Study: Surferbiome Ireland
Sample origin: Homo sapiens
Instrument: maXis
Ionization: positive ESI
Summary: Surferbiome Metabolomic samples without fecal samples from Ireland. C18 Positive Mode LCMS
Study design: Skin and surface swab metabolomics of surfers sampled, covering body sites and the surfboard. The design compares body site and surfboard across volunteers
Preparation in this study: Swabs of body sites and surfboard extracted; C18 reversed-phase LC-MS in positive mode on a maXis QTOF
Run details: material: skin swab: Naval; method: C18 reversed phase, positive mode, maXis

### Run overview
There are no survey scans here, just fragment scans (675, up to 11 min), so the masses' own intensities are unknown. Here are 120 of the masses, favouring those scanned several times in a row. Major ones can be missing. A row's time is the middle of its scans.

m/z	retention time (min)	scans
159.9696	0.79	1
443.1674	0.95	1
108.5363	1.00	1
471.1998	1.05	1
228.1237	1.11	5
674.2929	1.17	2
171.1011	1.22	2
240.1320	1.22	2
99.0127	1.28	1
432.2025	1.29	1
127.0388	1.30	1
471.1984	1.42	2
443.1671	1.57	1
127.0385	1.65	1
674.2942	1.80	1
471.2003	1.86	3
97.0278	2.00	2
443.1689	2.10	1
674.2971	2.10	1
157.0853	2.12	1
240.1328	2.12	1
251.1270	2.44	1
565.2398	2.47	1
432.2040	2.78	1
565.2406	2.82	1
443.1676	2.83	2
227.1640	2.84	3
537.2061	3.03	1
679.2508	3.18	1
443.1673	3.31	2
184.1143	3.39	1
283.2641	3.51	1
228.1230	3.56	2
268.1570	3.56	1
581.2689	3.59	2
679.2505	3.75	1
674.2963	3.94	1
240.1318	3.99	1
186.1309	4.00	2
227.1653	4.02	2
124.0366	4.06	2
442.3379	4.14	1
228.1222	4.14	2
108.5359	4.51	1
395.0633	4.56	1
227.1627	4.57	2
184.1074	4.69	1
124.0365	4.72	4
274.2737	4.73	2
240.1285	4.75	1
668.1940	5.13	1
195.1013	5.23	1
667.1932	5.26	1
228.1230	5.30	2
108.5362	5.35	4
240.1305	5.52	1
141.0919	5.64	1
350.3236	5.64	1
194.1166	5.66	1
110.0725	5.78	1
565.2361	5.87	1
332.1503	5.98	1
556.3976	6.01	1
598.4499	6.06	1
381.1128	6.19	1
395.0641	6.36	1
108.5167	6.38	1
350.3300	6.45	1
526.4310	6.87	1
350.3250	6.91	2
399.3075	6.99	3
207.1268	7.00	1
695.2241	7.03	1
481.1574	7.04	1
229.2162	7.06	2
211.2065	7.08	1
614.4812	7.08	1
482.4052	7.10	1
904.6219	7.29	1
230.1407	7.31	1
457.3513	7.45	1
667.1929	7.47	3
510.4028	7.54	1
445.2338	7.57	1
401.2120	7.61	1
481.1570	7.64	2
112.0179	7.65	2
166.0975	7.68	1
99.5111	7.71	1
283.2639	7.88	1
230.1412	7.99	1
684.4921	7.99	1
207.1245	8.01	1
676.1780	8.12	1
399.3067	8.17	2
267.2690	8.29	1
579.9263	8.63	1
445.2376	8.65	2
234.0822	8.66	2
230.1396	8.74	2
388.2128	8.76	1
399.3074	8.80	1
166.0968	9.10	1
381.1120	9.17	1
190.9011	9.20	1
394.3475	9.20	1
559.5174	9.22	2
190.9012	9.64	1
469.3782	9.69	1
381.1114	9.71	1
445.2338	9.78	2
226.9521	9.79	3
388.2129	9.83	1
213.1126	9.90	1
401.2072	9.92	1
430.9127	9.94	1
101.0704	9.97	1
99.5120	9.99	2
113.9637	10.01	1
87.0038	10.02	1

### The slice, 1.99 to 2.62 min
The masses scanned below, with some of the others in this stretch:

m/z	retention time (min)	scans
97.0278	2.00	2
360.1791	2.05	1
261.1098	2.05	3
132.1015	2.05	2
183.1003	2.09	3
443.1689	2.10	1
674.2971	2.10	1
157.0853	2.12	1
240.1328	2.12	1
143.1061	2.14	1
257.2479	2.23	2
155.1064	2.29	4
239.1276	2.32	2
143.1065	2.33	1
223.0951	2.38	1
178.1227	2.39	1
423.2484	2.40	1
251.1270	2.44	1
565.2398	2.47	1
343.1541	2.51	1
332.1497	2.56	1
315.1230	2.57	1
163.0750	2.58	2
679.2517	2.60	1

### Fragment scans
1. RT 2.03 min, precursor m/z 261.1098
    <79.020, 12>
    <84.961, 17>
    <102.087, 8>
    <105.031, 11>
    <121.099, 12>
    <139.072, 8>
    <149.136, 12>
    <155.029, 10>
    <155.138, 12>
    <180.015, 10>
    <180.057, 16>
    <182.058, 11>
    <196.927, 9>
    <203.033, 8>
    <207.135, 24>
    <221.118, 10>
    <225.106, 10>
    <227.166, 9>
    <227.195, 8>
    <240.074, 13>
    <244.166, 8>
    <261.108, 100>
Tentative composition C13H18NaO4+. Another ion of the same compound would help confirm this.

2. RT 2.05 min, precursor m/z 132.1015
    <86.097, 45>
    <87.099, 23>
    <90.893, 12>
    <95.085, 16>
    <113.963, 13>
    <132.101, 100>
C6H14NO2+; most likely C6H13NO2 as [M+H]+. No structure assigned.

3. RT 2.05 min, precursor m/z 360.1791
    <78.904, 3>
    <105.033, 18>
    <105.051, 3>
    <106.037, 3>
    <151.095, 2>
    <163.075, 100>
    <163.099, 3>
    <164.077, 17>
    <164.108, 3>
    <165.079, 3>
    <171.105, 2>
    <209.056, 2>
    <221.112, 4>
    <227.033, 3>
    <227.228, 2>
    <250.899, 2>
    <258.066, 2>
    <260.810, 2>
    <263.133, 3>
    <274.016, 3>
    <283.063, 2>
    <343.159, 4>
Composition C20H26NO5+; not identified further. A better scan would help confirm this.
Assigned peaks: m/z 163.075 C10H11O2+; m/z 105.033 C7H5O+

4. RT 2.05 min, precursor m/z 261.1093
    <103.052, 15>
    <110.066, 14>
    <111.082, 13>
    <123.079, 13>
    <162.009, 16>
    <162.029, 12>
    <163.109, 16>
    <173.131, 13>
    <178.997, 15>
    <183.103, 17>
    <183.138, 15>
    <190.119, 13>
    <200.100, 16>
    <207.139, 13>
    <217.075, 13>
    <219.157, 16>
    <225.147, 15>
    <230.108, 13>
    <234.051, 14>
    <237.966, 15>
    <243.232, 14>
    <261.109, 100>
Tentative composition C13H18NaO4+. Another ion of the same compound would help confirm this.

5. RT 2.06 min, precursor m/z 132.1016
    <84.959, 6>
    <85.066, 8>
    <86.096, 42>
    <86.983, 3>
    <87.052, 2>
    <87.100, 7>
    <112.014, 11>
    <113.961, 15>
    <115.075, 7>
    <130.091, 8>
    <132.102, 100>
C6H14NO2+; most likely C6H13NO2 as [M+H]+. No structure assigned. Class: Carboxylic acids and derivatives.
Candidates for C6H13NO2 [M+H]+, with the chance of each: Leucine, CC(C)CC(N)C(=O)O, p=0.15; Isoleucine, CCC(C)C(N)C(=O)O, p=0.04; not listed, p=0.81
Assigned peaks: m/z 132.102 C6H14NO2+ (precursor); m/z 115.075 C6H11O2+ loss of NH3; m/z 86.096 C5H12N+ loss of CH2O2; m/z 85.066 C5H9O+ loss of CH5NO

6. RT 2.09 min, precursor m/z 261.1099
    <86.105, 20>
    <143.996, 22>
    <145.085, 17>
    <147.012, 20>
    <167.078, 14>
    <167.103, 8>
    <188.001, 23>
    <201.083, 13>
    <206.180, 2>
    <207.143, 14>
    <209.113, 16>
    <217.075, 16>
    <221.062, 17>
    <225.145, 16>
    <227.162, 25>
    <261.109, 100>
Tentative composition C13H18NaO4+. Another ion of the same compound would help confirm this. Some main peaks are unassigned, so the spectrum may be mixed.

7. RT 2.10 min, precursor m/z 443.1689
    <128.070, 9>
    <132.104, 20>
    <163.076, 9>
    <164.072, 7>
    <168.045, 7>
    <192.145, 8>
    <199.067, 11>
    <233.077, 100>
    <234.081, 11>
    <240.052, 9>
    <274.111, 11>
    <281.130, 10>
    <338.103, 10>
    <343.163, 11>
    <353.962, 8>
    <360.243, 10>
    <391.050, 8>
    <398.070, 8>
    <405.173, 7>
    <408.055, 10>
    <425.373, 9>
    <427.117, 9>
Tentative composition C22H28NaO8+.

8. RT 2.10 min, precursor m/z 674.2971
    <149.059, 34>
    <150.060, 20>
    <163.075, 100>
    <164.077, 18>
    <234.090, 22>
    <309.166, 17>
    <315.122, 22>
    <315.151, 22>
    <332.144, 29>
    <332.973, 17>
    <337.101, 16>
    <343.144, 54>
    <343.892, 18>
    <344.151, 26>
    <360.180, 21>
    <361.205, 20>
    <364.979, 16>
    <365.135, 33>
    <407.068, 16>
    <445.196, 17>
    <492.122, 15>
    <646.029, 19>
Formula candidates: C31H49NO13P+, score 0.13.

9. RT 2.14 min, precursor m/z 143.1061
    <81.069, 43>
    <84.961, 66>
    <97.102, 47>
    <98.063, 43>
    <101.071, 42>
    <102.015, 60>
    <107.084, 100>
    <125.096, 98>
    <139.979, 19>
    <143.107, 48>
Tentative composition C8H15O2+. A better scan would help confirm this.

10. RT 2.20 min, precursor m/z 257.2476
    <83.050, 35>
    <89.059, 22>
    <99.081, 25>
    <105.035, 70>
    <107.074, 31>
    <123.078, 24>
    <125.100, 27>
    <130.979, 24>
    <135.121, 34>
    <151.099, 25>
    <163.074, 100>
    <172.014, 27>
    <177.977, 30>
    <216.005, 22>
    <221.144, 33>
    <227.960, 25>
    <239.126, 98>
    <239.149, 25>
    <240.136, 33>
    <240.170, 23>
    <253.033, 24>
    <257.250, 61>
Fragments with one fitting formula: 99.081 C6H11O+, 89.059 C4H9O2+. Commonly read as 89.059 (polyethylene glycol unit), though other structures fit.

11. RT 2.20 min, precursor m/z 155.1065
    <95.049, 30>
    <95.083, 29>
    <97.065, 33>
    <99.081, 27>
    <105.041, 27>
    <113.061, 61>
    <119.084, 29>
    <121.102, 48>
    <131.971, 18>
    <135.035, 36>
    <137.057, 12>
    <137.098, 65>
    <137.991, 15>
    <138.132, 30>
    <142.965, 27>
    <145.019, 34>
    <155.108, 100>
Neutral losses: 2 H2O to 119.084. Fragments with one fitting formula: 121.102 C9H13+, 113.061 C6H9O2+, 99.081 C6H11O+, 97.065 C6H9O+.

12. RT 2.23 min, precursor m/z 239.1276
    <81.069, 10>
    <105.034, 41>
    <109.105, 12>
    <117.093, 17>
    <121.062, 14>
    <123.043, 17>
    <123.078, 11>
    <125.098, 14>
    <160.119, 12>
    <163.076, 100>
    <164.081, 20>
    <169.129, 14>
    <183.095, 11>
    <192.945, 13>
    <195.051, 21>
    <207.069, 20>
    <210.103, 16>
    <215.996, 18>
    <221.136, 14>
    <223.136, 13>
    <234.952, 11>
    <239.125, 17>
Tentative composition C13H19O4+. Some main peaks are unassigned, so the spectrum may be mixed.

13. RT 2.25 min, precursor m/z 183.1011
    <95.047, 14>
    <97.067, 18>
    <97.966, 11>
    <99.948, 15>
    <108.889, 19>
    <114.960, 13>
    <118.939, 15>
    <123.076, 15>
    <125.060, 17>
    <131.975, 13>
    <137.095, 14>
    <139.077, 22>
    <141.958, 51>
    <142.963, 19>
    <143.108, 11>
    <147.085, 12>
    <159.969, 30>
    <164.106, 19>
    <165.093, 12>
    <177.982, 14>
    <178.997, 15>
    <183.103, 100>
Composition C10H15O3+; not identified further. A better scan would help confirm this. Some main peaks are unassigned, so the spectrum may be mixed.

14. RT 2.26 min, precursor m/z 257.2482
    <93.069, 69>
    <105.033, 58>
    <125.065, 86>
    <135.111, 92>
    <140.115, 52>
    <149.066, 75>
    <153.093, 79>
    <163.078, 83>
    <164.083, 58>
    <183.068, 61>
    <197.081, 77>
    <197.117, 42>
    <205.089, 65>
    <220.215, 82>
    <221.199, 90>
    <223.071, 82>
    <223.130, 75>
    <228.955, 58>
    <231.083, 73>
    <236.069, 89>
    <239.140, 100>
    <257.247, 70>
Tentative composition C16H33O2+. Some main peaks are unassigned, so the spectrum may be mixed.

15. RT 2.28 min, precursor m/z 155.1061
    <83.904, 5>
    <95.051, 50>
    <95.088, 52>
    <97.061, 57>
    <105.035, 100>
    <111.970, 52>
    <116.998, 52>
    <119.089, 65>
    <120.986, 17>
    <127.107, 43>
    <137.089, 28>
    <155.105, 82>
Tentative composition C9H15O2+. A better scan would help confirm this. Some main peaks are unassigned, so the spectrum may be mixed.

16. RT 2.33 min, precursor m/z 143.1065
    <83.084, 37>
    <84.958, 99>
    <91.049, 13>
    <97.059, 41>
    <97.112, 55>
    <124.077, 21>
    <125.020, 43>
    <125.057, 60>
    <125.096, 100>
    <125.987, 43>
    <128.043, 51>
Neutral losses: H2O to 125.096, C2H4O2 to 83.084. Fragments with one fitting formula: 83.084 C6H11+.

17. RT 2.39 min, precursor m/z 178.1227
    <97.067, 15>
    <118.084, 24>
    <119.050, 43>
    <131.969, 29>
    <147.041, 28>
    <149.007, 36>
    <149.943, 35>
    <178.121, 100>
Tentative composition C11H16NO+.

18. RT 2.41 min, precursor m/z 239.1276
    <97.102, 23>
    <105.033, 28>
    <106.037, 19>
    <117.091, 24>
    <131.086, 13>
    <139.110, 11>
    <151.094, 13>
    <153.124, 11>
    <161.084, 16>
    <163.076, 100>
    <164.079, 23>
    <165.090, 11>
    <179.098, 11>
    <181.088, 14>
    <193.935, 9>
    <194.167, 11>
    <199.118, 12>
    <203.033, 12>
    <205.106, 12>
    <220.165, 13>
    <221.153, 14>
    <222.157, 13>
C13H19O4+; most likely C13H18O4 as [M+H]+. No structure assigned.

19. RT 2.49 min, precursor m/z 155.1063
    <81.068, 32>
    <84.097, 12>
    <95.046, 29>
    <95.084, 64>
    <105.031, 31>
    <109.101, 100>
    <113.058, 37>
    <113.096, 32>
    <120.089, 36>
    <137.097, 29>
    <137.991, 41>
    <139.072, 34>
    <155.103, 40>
C9H15O2+; most likely C9H14O2 as [M+H]+. No structure assigned.

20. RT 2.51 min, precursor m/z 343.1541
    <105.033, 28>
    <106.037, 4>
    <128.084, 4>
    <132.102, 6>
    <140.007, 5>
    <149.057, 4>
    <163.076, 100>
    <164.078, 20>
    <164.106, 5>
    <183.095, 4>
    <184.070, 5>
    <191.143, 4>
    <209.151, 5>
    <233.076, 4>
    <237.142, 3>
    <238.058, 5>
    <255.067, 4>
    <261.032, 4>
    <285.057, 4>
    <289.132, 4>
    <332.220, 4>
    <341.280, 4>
Tentatively Di(propylene glycol) dibenzoate, CC(COCC(C)OC(=O)c1ccccc1)OC(=O)c1ccccc1 or a related isomer (C20H22O5, [M+H]+). A better scan would help confirm this.
Candidates for C20H22O5 [M+H]+, with the chance of each: Di(propylene glycol) dibenzoate, CC(COCC(C)OC(=O)c1ccccc1)OC(=O)c1ccccc1, p=0.39; 3-(3-benzoyloxypropoxy)propyl benzoate, O=C(OCCCOCCCOC(=O)c1ccccc1)c1ccccc1, p=0.07; 2-(2-benzoyloxypropoxy)propyl benzoate, CC(COC(=O)c1ccccc1)OCC(C)OC(=O)c1ccccc1, p=0.06; 3-(2-benzoyloxypropoxy)propyl benzoate, CC(COCCCOC(=O)c1ccccc1)OC(=O)c1ccccc1, p=0.03; not listed, p=0.45
Assigned peaks: m/z 163.076 C10H11O2+; m/z 105.033 C7H5O+

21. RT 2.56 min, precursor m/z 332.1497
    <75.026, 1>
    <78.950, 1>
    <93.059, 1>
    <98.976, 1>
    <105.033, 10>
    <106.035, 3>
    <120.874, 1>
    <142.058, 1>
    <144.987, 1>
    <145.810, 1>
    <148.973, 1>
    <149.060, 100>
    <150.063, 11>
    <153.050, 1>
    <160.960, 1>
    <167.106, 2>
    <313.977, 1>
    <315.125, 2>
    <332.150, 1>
Composition C18H22NO5+; not identified further. A better scan would help confirm this.
Assigned peaks: m/z 332.150 C18H22NO5+ (precursor); m/z 149.060 C9H9O2+; m/z 105.033 C7H5O+

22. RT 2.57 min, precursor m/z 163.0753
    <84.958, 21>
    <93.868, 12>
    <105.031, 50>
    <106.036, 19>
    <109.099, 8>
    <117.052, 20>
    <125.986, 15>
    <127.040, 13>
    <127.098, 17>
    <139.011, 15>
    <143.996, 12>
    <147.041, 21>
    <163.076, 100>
Tentative composition C10H11O2+. A better scan would help confirm this. Some main peaks are unassigned, so the spectrum may be mixed.

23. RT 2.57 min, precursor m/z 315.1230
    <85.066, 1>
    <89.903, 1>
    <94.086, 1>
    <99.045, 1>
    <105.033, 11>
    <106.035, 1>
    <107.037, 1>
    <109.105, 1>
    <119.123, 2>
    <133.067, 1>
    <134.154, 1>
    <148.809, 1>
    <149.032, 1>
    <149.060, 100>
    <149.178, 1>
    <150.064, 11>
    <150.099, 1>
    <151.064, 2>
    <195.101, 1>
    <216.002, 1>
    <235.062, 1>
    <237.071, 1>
C18H19O5+; most likely C18H18O5 as [M+H]+. No structure assigned. A better scan would help confirm this.
Candidates for C18H18O5 [M+H]+, with the chance of each: Diethylene glycol dibenzoate, O=C(OCCOCCOC(=O)c1ccccc1)c1ccccc1, p=0.17; not listed, p=0.83
Assigned peaks: m/z 149.060 C9H9O2+; m/z 105.033 C7H5O+

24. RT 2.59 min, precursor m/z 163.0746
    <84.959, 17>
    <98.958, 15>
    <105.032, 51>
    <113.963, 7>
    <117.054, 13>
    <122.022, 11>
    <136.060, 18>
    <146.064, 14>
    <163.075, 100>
Tentative composition C10H11O2+. A better scan would help confirm this.

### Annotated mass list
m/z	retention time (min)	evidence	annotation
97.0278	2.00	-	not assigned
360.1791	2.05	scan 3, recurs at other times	probably C20H26NO5+ (perhaps background, or a peak's tail)
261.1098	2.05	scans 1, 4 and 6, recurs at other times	tentatively C13H18NaO4+ (perhaps background, or a peak's tail)
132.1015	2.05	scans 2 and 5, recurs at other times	probably C6H13NO2 [M+H]+ (perhaps background, or a peak's tail)
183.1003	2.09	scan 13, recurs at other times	probably C10H15O3+ (the spectrum may be mixed) (perhaps background, or a peak's tail)
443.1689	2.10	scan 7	tentatively C22H28NaO8+
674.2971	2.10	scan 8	not assigned
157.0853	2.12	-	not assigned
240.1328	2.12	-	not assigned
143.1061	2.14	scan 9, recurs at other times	tentatively C8H15O2+ (perhaps background, or a peak's tail)
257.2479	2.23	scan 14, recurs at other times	tentatively C16H33O2+ (the spectrum may be mixed) (perhaps background, or a peak's tail)
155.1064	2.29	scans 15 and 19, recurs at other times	probably C9H14O2 [M+H]+ (perhaps background, or a peak's tail)
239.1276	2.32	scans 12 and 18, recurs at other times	probably C13H18O4 [M+H]+ (perhaps background, or a peak's tail)
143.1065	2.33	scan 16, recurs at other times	not assigned (perhaps background, or a peak's tail)
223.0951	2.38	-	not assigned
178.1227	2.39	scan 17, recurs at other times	tentatively C11H16NO+ (perhaps background, or a peak's tail)
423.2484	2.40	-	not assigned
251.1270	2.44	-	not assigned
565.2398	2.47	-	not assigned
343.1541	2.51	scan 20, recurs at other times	tentatively Di(propylene glycol) dibenzoate or an isomer, C20H22O5 [M+H]+, usually a lab contaminant (perhaps background, or a peak's tail)
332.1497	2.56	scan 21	probably C18H22NO5+
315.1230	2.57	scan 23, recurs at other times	probably C18H18O5 [M+H]+ (perhaps background, or a peak's tail)
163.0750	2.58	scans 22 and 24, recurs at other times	tentatively C10H11O2+ (the spectrum may be mixed) (perhaps background, or a peak's tail)
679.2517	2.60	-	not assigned